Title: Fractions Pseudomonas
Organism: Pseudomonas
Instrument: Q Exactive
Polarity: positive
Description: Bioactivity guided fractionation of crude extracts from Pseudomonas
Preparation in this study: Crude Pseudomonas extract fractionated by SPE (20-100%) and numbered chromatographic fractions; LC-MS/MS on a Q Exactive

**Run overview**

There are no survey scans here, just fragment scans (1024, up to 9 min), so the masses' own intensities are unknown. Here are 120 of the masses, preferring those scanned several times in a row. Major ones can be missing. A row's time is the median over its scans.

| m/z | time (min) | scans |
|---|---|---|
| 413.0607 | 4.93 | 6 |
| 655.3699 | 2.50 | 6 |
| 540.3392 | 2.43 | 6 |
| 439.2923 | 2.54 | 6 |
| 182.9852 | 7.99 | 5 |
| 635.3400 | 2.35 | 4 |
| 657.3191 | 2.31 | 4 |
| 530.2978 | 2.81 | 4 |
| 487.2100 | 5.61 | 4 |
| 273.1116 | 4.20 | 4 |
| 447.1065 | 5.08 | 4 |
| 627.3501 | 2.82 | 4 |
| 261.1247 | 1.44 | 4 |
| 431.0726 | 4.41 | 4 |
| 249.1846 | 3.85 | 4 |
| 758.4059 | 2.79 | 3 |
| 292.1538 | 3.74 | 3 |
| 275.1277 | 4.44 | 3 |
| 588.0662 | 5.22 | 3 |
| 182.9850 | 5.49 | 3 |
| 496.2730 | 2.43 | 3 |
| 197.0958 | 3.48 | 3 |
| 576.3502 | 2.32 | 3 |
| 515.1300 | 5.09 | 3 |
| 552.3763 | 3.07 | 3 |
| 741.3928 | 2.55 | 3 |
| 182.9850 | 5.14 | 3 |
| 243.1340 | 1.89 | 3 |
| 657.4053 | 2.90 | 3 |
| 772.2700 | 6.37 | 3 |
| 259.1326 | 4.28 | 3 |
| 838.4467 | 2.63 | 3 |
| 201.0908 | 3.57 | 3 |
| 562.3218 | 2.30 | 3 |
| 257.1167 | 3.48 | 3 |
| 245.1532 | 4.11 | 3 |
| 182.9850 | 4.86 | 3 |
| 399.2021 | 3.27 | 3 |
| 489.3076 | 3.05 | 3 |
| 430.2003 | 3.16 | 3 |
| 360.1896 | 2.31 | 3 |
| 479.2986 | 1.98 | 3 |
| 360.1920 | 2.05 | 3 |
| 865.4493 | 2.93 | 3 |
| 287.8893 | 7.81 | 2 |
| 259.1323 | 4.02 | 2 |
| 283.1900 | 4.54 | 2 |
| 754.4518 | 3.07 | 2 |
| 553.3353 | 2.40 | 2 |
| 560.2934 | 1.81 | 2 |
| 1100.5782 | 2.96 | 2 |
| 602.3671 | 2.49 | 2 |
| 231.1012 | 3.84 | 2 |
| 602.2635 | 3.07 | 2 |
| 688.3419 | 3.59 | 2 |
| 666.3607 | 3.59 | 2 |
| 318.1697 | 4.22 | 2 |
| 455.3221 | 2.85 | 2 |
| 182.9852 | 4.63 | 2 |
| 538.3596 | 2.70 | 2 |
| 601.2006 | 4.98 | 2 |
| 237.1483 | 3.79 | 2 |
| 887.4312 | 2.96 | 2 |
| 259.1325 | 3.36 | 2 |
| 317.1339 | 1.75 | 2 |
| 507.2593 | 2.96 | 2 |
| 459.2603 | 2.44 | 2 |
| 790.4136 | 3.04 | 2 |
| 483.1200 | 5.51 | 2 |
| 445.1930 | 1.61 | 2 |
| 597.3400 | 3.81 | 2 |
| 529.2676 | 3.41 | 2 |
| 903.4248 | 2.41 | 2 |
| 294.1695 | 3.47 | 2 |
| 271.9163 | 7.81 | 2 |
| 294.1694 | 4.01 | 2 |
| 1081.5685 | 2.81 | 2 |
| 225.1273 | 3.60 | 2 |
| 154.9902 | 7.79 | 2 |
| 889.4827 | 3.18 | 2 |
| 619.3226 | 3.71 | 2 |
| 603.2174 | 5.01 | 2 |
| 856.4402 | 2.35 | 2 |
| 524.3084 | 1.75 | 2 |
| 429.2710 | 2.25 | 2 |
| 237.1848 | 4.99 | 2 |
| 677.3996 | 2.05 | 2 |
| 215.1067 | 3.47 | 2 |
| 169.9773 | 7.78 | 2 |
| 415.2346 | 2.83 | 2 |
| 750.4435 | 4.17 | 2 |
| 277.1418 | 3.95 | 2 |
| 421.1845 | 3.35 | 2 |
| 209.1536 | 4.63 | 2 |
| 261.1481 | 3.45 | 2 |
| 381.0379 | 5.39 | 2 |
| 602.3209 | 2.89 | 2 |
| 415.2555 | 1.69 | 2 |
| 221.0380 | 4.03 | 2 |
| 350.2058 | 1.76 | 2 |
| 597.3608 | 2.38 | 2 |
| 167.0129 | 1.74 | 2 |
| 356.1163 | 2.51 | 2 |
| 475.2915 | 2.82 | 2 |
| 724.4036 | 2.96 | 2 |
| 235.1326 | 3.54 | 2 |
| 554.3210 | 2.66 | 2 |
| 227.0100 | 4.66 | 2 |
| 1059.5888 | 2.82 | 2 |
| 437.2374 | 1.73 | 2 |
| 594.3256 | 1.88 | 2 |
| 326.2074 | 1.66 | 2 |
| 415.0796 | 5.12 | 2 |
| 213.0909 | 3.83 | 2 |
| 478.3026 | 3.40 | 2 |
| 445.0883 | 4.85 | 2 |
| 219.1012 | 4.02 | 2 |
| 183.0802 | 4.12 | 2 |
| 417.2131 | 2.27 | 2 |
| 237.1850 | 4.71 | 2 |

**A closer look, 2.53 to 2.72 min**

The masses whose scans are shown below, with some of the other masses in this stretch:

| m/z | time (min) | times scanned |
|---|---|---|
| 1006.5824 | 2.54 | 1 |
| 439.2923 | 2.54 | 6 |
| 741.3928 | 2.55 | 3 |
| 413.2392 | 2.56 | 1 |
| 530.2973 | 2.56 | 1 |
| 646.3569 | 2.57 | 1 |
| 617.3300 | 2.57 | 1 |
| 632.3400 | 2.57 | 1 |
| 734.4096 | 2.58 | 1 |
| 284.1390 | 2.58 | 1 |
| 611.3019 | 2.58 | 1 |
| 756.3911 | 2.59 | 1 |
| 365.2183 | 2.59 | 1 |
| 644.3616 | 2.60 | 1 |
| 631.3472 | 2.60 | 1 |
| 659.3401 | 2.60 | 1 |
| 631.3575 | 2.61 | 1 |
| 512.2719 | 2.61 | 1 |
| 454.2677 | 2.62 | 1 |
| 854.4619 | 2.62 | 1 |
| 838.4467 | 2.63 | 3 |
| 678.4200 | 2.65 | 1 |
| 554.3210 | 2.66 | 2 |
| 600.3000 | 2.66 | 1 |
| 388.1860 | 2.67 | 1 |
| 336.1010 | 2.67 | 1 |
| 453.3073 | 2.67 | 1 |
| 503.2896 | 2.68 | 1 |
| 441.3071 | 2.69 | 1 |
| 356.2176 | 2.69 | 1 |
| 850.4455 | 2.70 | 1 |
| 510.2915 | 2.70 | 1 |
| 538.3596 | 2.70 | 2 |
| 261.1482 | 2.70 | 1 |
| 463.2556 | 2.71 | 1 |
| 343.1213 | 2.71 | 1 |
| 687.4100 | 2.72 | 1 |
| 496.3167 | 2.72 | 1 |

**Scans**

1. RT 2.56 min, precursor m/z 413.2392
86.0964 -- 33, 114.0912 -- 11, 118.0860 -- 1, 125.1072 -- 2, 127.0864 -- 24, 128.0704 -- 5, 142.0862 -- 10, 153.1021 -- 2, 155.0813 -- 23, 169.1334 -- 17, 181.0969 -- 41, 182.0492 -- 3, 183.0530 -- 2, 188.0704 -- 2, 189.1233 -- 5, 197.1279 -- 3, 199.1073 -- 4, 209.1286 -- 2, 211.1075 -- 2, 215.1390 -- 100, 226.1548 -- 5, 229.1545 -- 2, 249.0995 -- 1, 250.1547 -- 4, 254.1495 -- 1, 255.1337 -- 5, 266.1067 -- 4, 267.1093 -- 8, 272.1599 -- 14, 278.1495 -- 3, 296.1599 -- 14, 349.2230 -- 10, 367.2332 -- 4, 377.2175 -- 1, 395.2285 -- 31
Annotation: Likely formula C19H32N4O6 ([M+H]+, ion C19H33N4O6+). Likely class: Polypeptides.
Annotated peaks:
  86.0964 C5H12N+
  114.0912 C6H12NO+
  127.0864 C6H11N2O+
  128.0704 C6H10NO2+
  142.0862 C7H12NO2+
  155.0813 C7H11N2O2+
  169.1334 C9H17N2O+
  181.0969 C9H13N2O2+
  189.1233 C8H17N2O3+
  215.1390 C10H19N2O3+ (loss of C9H14N2O3)
  226.1548 C11H20N3O2+ (loss of C8H13NO4)
  250.1547 C13H20N3O2+ (loss of C6H13NO4)
  255.1337 C12H19N2O4+ (loss of C7H14N2O2)
  267.1093 C11H15N4O4+ (loss of C8H18O2)
  272.1599 C12H22N3O4+ (loss of C7H11NO2)
  296.1599 C14H22N3O4+ (loss of C5H11NO2)
  349.2230 C18H29N4O3+ (loss of CH2O2 + H2O)
  395.2285 C19H31N4O5+ (loss of H2O)

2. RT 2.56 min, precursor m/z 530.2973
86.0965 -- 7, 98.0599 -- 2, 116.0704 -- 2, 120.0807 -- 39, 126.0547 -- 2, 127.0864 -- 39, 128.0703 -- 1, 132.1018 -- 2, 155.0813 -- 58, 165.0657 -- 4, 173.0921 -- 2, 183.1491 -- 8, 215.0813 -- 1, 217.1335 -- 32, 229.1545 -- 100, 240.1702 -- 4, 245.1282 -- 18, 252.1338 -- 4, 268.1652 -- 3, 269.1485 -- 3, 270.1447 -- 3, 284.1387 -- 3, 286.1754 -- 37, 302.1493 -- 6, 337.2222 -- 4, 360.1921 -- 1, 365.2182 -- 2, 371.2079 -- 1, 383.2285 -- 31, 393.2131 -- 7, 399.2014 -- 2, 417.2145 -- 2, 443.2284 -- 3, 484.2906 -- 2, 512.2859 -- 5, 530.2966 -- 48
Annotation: Likely formula C27H39N5O6 ([M+H]+, ion C27H40N5O6+). Likely class: Polypeptides.
Annotated peaks:
  86.0965 C5H12N+
  120.0807 C8H10N+
  127.0864 C6H11N2O+
  155.0813 C7H11N2O2+
  165.0657 C8H9N2O2+
  183.1491 C10H19N2O+
  217.1335 C13H17N2O+
  229.1545 C11H21N2O3+
  245.1282 C14H17N2O2+
  286.1754 C13H24N3O4+
  302.1493 C16H20N3O3+
  383.2285 C18H31N4O5+ (loss of C9H9NO)
  393.2131 C19H29N4O5+ (loss of C8H11NO)
  512.2859 C27H38N5O5+ (loss of H2O)
  530.2966 C27H40N5O6+ (precursor)

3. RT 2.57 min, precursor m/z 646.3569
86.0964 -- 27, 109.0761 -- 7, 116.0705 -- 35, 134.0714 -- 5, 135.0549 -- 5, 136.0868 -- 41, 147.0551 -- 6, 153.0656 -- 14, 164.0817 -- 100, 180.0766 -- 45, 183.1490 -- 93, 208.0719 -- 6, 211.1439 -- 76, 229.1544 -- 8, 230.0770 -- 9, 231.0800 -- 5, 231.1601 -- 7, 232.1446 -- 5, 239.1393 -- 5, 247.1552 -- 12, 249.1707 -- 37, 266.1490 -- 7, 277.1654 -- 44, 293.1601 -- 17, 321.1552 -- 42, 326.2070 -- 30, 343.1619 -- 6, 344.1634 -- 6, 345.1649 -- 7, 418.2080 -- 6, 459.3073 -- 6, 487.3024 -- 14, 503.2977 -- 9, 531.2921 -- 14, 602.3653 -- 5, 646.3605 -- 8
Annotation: Fragments with one fitting formula: 136.0868 C7H10N3+, 116.0705 C5H10NO2+, 109.0761 C6H9N2+, 86.0964 C5H12N+. Commonly read as 86.0964 (leucine or isoleucine immonium), though other structures fit.

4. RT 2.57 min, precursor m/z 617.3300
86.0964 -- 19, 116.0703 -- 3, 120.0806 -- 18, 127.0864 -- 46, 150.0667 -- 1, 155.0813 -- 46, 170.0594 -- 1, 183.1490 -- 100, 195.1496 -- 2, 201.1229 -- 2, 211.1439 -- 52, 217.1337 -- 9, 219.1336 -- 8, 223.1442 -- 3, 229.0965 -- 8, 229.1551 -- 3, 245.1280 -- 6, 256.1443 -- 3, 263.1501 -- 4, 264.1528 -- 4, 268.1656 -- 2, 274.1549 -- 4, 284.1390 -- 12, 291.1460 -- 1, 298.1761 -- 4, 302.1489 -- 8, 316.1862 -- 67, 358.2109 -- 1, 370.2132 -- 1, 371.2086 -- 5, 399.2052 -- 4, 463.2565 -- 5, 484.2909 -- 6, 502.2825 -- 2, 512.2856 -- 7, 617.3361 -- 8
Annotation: Likely formula C30H44N6O8 ([M+H]+, ion C30H45N6O8+). Likely class: Polypeptides.
Structure candidates for C30H44N6O8 [M+H]+, most likely first:
  8% CC(C)CC(NC(=O)C1CCCN1C(=O)C(Cc1ccccc1)NC(=O)C1CCCN1C(=O)CN)C(=O)NC(CO)C(=O)O (in silico)
  8% CCC(C)C(NC(=O)C1CCCN1C(=O)C(Cc1ccccc1)NC(=O)C1CCCN1C(=O)CN)C(=O)NC(CO)C(=O)O (in silico)
  84% something else
Annotated peaks:
  86.0964 C5H12N+
  120.0806 C8H10N+
  127.0864 C6H11N2O+
  155.0813 C7H11N2O2+
  183.1490 C10H19N2O+
  211.1439 C11H19N2O2+
  217.1337 C13H17N2O+
  219.1336 C9H19N2O4+
  229.0965 C13H13N2O2+
  245.1280 C14H17N2O2+
  284.1390 C16H18N3O2+
  302.1489 C16H20N3O3+
  316.1862 C14H26N3O5+
  371.2086 C20H27N4O3+
  512.2856 C27H38N5O5+ (loss of C3H7NO3)
  617.3361 C30H45N6O8+ (precursor)

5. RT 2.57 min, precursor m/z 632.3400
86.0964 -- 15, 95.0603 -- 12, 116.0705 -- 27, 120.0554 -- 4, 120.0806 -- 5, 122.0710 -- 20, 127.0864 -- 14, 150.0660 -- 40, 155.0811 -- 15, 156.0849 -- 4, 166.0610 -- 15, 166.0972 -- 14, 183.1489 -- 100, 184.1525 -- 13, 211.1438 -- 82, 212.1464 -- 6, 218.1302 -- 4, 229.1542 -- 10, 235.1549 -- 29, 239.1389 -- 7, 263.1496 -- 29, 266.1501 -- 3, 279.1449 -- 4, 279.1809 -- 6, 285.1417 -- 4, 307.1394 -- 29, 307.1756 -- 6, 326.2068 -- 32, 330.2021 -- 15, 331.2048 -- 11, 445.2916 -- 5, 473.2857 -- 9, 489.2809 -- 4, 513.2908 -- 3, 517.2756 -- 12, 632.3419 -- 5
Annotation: Likely formula C30H45N7O8 ([M+H]+, ion C30H46N7O8+).
Annotated peaks:
  86.0964 C5H12N+
  95.0603 C5H7N2+
  116.0705 C5H10NO2+
  120.0806 C8H10N+
  122.0710 C6H8N3+
  127.0864 C6H11N2O+
  150.0660 C7H8N3O+
  155.0811 C7H11N2O2+
  166.0610 C7H8N3O2+
  166.0972 C8H12N3O+
  183.1489 C10H19N2O+
  211.1438 C11H19N2O2+
  229.1542 C11H21N2O3+
  239.1389 C12H19N2O3+
  326.2068 C16H28N3O4+
  331.2048 C24H27O+
  517.2756 C25H37N6O6+ (loss of C5H9NO2)
  632.3419 C30H46N7O8+ (precursor)

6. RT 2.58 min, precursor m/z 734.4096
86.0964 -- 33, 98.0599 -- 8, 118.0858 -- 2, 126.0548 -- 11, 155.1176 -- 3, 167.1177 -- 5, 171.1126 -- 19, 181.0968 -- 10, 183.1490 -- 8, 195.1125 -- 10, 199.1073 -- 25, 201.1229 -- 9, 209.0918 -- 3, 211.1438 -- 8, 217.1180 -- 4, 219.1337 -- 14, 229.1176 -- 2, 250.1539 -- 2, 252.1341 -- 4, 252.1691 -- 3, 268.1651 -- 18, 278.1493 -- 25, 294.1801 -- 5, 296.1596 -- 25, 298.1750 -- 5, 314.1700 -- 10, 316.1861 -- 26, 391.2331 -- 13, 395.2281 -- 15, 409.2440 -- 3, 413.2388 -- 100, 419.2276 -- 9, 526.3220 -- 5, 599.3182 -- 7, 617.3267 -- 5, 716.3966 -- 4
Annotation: Best ion formula, uncertain: C35H56N7O10+.
Annotated peaks:
  86.0964 C5H12N+
  98.0599 C5H8NO+
  126.0548 C6H8NO2+
  167.1177 C9H15N2O+
  171.1126 C8H15N2O2+
  181.0968 C9H13N2O2+
  183.1490 C10H19N2O+
  195.1125 C10H15N2O2+
  199.1073 C9H15N2O3+
  201.1229 C9H17N2O3+
  211.1438 C11H19N2O2+
  219.1337 C9H19N2O4+
  252.1341 C12H18N3O3+
  268.1651 C13H22N3O3+
  278.1493 C14H20N3O3+
  294.1801 C15H24N3O3+
  296.1596 C14H22N3O4+
  298.1750 C14H24N3O4+
  314.1700 C14H24N3O5+
  316.1861 C14H26N3O5+
  526.3220 C25H44N5O7+
  617.3267 C30H45N6O8+ (loss of C5H11NO2)
  716.3966 C35H54N7O9+ (loss of H2O)

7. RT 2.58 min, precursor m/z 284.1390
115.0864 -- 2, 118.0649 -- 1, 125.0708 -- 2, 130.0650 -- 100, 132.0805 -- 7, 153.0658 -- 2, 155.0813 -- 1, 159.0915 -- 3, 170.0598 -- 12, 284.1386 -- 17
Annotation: Level 2: cyclo(L-Trp-L-Pro) | C16H17N3O2 | [M+H]+ | O=C1NC(Cc2c[nH]c3ccccc23)C(=O)N2CCCC12. Compound class: Carboxylic acids and derivatives.
Annotated peaks:
  115.0864 C5H11N2O+ (loss of C11H7NO)
  125.0708 C6H9N2O+ (loss of C10H9NO)
  130.0650 C9H8N+ indolylmethyl (quinolinium)
  132.0805 C9H10N+ (piece *Cc1c[nH]c2ccccc12)
  153.0658 C7H9N2O2+ (piece *C1NC(=O)C2CCCN2C1=O)
  155.0813 C7H11N2O2+ (piece *C1NC(=O)C2CCCN2C1=O)
  159.0915 C10H11N2+ tryptophan immonium
  170.0598 C11H8NO+ (loss of C5H10N2O)
  284.1386 C16H18N3O2+ (precursor)

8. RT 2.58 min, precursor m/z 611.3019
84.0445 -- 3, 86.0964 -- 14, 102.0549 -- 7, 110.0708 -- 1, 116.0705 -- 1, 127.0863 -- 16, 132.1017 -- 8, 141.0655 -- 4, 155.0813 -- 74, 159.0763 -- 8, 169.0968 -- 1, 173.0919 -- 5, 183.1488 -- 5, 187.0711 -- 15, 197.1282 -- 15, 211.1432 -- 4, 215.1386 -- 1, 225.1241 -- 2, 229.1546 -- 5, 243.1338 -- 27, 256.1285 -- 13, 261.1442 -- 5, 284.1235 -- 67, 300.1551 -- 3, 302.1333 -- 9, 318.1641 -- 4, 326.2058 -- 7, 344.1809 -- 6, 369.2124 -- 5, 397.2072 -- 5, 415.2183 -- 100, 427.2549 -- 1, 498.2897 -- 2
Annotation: Likely formula C27H42N6O10 ([M+H]+, ion C27H43N6O10+).
Annotated peaks:
  86.0964 C5H12N+
  102.0549 C4H8NO2+
  127.0863 C6H11N2O+
  132.1017 C6H14NO2+
  155.0813 C7H11N2O2+
  159.0763 C6H11N2O3+
  173.0919 C7H13N2O3+
  183.1488 C10H19N2O+
  187.0711 C7H11N2O4+
  197.1282 C10H17N2O2+
  229.1546 C11H21N2O3+
  243.1338 C11H19N2O4+
  256.1285 C11H18N3O4+
  261.1442 C11H21N2O5+
  284.1235 C12H18N3O5+
  344.1809 C15H26N3O6+
  415.2183 C18H31N4O7+ (loss of C9H12N2O3)

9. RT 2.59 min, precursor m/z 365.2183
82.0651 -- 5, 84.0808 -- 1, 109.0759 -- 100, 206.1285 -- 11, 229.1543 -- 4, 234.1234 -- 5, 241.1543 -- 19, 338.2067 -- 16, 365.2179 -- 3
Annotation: Likely formula C18H28N4O4 ([M+H]+, ion C18H29N4O4+).
Annotated peaks:
  82.0651 C5H8N+
  109.0759 C6H9N2+
  206.1285 C11H16N3O+ (loss of C7H13NO3)
  229.1543 C11H21N2O3+ (loss of C7H8N2O)
  234.1234 C12H16N3O2+ (loss of C6H13NO2)
  241.1543 C12H21N2O3+ (loss of C6H8N2O)
  338.2067 C17H28N3O4+ (loss of HCN)
  365.2179 C18H29N4O4+ (precursor)

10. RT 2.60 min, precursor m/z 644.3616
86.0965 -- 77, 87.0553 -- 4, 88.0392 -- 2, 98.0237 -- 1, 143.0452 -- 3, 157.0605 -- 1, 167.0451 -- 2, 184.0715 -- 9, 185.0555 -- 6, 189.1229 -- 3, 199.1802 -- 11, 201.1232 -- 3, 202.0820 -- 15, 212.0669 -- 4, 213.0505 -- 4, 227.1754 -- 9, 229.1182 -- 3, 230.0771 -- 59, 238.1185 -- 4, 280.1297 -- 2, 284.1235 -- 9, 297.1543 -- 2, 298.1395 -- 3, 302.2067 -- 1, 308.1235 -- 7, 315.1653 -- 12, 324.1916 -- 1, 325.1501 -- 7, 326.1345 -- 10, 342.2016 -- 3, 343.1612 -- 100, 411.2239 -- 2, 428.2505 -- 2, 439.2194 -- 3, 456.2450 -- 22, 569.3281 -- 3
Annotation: Likely formula C28H49N7O10 ([M+H]+, ion C28H50N7O10+).
Annotated peaks:
  86.0965 C5H12N+
  87.0553 C3H7N2O+
  184.0715 C7H10N3O3+
  185.0555 C7H9N2O4+
  199.1802 C11H23N2O+
  202.0820 C7H12N3O4+
  227.1754 C12H23N2O2+
  230.0771 C8H12N3O5+
  238.1185 C11H16N3O3+
  284.1235 C12H18N3O5+
  308.1235 C14H18N3O5+
  456.2450 C20H34N5O7+ (loss of C8H16N2O3)

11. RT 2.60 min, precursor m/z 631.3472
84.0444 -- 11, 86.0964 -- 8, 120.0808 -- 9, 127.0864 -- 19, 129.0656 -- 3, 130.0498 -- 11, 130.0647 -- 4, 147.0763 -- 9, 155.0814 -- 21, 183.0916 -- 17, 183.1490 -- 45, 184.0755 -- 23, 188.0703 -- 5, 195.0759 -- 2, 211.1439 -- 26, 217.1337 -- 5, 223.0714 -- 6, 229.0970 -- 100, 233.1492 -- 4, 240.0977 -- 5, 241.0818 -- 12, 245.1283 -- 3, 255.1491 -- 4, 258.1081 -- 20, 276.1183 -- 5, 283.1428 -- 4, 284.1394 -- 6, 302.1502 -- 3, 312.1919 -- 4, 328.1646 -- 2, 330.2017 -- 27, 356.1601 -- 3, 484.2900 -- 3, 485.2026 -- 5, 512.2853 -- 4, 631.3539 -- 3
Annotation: Likely formula C31H46N6O8 ([M+H]+, ion C31H47N6O8+). Likely class: Polypeptides.
Annotated peaks:
  84.0444 C4H6NO+
  86.0964 C5H12N+
  120.0808 C8H10N+
  127.0864 C6H11N2O+
  130.0498 C5H8NO3+
  147.0763 C5H11N2O3+
  155.0814 C7H11N2O2+
  183.0916 C12H11N2+
  183.1490 C10H19N2O+
  184.0755 C12H10NO+
  188.0703 C11H10NO2+
  211.1439 C11H19N2O2+
  217.1337 C13H17N2O+
  229.0970 C13H13N2O2+
  233.1492 C10H21N2O4+
  240.0977 C10H14N3O4+
  255.1491 C16H19N2O+
  258.1081 C10H16N3O5+
  276.1183 C10H18N3O6+
  284.1394 C16H18N3O2+
  330.2017 C15H28N3O5+
  485.2026 C24H29N4O7+ (loss of C7H18N2O)

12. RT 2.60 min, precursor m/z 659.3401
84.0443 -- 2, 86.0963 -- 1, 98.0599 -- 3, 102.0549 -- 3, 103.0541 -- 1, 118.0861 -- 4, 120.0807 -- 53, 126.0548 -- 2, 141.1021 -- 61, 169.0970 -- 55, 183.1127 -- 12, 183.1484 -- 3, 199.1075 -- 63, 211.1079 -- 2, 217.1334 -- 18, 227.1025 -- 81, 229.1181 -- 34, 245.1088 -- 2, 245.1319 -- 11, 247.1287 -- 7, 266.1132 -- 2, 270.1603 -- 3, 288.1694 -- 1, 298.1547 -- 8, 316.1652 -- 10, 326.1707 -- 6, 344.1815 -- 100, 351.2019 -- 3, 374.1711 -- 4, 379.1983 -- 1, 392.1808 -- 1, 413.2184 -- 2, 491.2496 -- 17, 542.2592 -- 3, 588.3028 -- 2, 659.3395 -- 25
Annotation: Likely formula C32H46N6O9 ([M+H]+, ion C32H47N6O9+). Likely class: Carboxylic acids and derivatives.
Structure candidates for C32H46N6O9 [M+H]+, most likely first:
  23% CC(N)C(=O)N1CCCC1C(=O)NC(Cc1ccccc1)C(=O)N1CCCC1C(=O)NC(CCC(=O)O)C(=O)NC(C(=O)O)C(C)C (in silico)
  77% something else
Annotated peaks:
  120.0807 C8H10N+
  141.1021 C7H13N2O+
  169.0970 C8H13N2O2+
  183.1127 C9H15N2O2+
  199.1075 C9H15N2O3+
  217.1334 C13H17N2O+
  227.1025 C10H15N2O4+
  229.1181 C10H17N2O4+
  245.1319 C19H17+
  298.1547 C17H20N3O2+
  316.1652 C17H22N3O3+
  326.1707 C15H24N3O5+
  344.1815 C15H26N3O6+
  491.2496 C24H35N4O7+ (loss of C8H12N2O2)
  659.3395 C32H47N6O9+ (precursor)

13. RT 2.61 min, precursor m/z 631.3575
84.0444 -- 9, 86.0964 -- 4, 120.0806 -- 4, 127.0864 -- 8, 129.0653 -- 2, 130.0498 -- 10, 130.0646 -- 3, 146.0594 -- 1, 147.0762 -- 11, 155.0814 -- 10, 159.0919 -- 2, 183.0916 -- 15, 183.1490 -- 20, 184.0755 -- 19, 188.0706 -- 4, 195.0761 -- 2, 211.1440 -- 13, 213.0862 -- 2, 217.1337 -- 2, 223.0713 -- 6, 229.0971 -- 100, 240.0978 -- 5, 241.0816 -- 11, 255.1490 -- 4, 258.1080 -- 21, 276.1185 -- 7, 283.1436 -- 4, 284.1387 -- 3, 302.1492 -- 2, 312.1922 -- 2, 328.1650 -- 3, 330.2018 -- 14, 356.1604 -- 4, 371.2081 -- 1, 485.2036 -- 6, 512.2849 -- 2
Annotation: Fragments with one fitting formula: 155.0814 C7H11N2O2+, 147.0762 C5H11N2O3+, 130.0498 C5H8NO3+, 84.0444 C4H6NO+.

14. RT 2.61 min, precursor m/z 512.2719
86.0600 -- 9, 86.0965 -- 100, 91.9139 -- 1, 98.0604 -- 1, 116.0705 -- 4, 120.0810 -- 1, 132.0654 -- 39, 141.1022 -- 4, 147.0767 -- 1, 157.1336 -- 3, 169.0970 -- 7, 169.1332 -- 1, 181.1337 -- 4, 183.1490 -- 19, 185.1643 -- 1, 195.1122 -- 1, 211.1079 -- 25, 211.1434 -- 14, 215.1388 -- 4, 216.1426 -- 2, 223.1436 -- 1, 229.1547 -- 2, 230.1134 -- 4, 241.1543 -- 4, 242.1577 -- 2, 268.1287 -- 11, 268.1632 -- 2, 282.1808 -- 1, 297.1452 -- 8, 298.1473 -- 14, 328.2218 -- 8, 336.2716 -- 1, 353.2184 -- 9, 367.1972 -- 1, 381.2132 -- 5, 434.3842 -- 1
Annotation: Likely formula C23H37N5O8 ([M+H]+, ion C23H38N5O8+).
Annotated peaks:
  86.0600 C4H8NO+
  86.0965 C5H12N+
  132.0654 C5H10NO3+
  141.1022 C7H13N2O+
  169.0970 C8H13N2O2+
  181.1337 C10H17N2O+
  183.1490 C10H19N2O+
  211.1079 C10H15N2O3+
  211.1434 C11H19N2O2+
  241.1543 C12H21N2O3+
  268.1287 C12H18N3O4+
  297.1452 C14H21N2O5+
  328.2218 C16H30N3O4+ (loss of C7H8N2O4)
  381.2132 C18H29N4O5+ (loss of C5H9NO3)

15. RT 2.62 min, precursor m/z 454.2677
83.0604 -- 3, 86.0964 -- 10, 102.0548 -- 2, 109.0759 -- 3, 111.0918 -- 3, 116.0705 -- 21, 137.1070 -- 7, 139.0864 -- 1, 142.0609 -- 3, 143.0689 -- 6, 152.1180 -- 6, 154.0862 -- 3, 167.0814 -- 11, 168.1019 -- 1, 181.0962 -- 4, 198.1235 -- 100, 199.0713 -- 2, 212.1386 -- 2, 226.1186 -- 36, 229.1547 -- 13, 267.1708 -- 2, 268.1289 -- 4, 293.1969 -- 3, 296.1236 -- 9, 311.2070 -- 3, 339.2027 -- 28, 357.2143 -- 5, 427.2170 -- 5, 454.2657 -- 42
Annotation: Fragments with one fitting formula: 152.1180 C8H14N3+, 137.1070 C8H13N2+, 116.0705 C5H10NO2+, 86.0964 C5H12N+.

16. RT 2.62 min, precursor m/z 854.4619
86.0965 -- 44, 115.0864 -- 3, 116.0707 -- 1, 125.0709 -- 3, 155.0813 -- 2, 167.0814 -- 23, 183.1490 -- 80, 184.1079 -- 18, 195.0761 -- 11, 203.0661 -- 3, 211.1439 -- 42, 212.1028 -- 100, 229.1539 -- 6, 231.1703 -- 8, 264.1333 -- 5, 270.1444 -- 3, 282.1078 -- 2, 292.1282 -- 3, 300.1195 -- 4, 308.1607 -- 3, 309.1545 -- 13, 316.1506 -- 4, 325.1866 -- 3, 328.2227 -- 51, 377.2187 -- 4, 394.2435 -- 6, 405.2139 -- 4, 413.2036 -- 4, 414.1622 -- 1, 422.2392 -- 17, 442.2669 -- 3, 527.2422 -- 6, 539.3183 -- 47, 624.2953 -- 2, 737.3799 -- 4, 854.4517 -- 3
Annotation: Likely formula C38H63N9O13 ([M+H]+, ion C38H64N9O13+).
Annotated peaks:
  86.0965 C5H12N+
  167.0814 C8H11N2O2+
  183.1490 C10H19N2O+
  184.1079 C8H14N3O2+
  195.0761 C9H11N2O3+
  211.1439 C11H19N2O2+
  212.1028 C9H14N3O3+
  229.1539 C11H21N2O3+
  231.1703 C11H23N2O3+
  264.1333 C13H18N3O3+
  737.3799 C33H53N8O11+ (loss of C5H11NO2)
  854.4517 C38H64N9O13+ (precursor)

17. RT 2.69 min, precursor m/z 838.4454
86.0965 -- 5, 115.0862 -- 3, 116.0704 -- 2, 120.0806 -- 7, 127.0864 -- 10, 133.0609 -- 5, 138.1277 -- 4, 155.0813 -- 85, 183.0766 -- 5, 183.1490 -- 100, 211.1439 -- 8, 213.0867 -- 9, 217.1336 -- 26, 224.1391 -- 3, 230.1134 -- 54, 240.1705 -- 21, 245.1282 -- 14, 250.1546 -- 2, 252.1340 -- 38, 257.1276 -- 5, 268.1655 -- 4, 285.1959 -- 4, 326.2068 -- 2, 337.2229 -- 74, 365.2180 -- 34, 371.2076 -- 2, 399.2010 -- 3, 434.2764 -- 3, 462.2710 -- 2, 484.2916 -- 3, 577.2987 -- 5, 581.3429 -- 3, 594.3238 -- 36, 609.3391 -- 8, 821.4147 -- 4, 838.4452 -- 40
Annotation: Likely formula C41H59N9O10 ([M+H]+, ion C41H60N9O10+). Likely class: Peptidomimetics.
Structure candidates for C41H59N9O10 [M+H]+, most likely first:
  45% CCC(C)C(NC(=O)C1CCCN1C(=O)CNC(=O)C1CCCN1C(=O)C(Cc1ccccc1)NC(=O)C1CCCN1)C(=O)N1CCCC1C(=O)NC(CC(N)=O)C(=O)O
  4% CC(C)CC(NC(=O)C1CCCN1C(=O)CNC(=O)C1CCCN1C(=O)C(Cc1ccccc1)NC(=O)C1CCCN1)C(=O)N1CCCC1C(=O)NC(CC(N)=O)C(=O)O (in silico)
  51% something else
Annotated peaks:
  86.0965 C5H12N+
  120.0806 C8H10N+
  127.0864 C6H11N2O+
  133.0609 C4H9N2O3+
  155.0813 C7H11N2O2+
  183.0766 C8H11N2O3+
  183.1490 C10H19N2O+
  211.1439 C11H19N2O2+
  213.0867 C9H13N2O4+
  217.1336 C13H17N2O+
  230.1134 C9H16N3O4+
  240.1705 C12H22N3O2+
  245.1282 C14H17N2O2+
  252.1340 C12H18N3O3+
  257.1276 C15H17N2O2+
  268.1655 C13H22N3O3+
  838.4452 C41H60N9O10+ (precursor)

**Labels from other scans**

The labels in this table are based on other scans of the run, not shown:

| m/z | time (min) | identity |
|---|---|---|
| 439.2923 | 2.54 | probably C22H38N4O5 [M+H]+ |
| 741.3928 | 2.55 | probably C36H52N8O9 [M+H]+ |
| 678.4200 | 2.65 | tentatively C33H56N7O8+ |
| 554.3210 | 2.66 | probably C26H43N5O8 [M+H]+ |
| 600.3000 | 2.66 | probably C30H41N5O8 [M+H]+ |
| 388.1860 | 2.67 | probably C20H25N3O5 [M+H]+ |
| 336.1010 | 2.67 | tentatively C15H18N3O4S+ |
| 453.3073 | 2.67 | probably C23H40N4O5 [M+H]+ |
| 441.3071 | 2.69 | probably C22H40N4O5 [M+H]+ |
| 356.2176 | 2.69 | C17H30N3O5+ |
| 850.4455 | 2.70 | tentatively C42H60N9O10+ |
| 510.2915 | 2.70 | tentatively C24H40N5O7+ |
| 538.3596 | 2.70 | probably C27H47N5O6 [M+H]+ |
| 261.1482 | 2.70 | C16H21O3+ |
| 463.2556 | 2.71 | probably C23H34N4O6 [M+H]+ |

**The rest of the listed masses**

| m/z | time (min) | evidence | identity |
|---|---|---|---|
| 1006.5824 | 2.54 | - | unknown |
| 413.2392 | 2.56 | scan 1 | probably C19H32N4O6 [M+H]+ |
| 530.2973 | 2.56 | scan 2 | probably C27H39N5O6 [M+H]+ |
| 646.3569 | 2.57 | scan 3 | unknown |
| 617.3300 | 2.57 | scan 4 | probably C30H44N6O8 [M+H]+ |
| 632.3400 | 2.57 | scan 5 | probably C30H45N7O8 [M+H]+ |
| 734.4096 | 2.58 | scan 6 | tentatively C35H56N7O10+ |
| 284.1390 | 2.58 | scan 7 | putatively cyclo(L-Trp-L-Pro), C16H17N3O2 [M+H]+ |
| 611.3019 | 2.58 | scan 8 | probably C27H42N6O10 [M+H]+ |
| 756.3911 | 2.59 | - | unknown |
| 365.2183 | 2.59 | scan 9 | probably C18H28N4O4 [M+H]+ |
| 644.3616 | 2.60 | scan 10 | probably C28H49N7O10 [M+H]+ |
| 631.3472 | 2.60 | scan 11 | probably C31H46N6O8 [M+H]+ |
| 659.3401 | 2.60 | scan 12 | probably C32H46N6O9 [M+H]+ |
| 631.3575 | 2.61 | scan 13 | unknown |
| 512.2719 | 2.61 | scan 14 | probably C23H37N5O8 [M+H]+ |
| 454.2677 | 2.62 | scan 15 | unknown |
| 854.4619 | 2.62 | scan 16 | probably C38H63N9O13 [M+H]+ |
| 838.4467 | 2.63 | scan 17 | probably C41H59N9O10 [M+H]+ |
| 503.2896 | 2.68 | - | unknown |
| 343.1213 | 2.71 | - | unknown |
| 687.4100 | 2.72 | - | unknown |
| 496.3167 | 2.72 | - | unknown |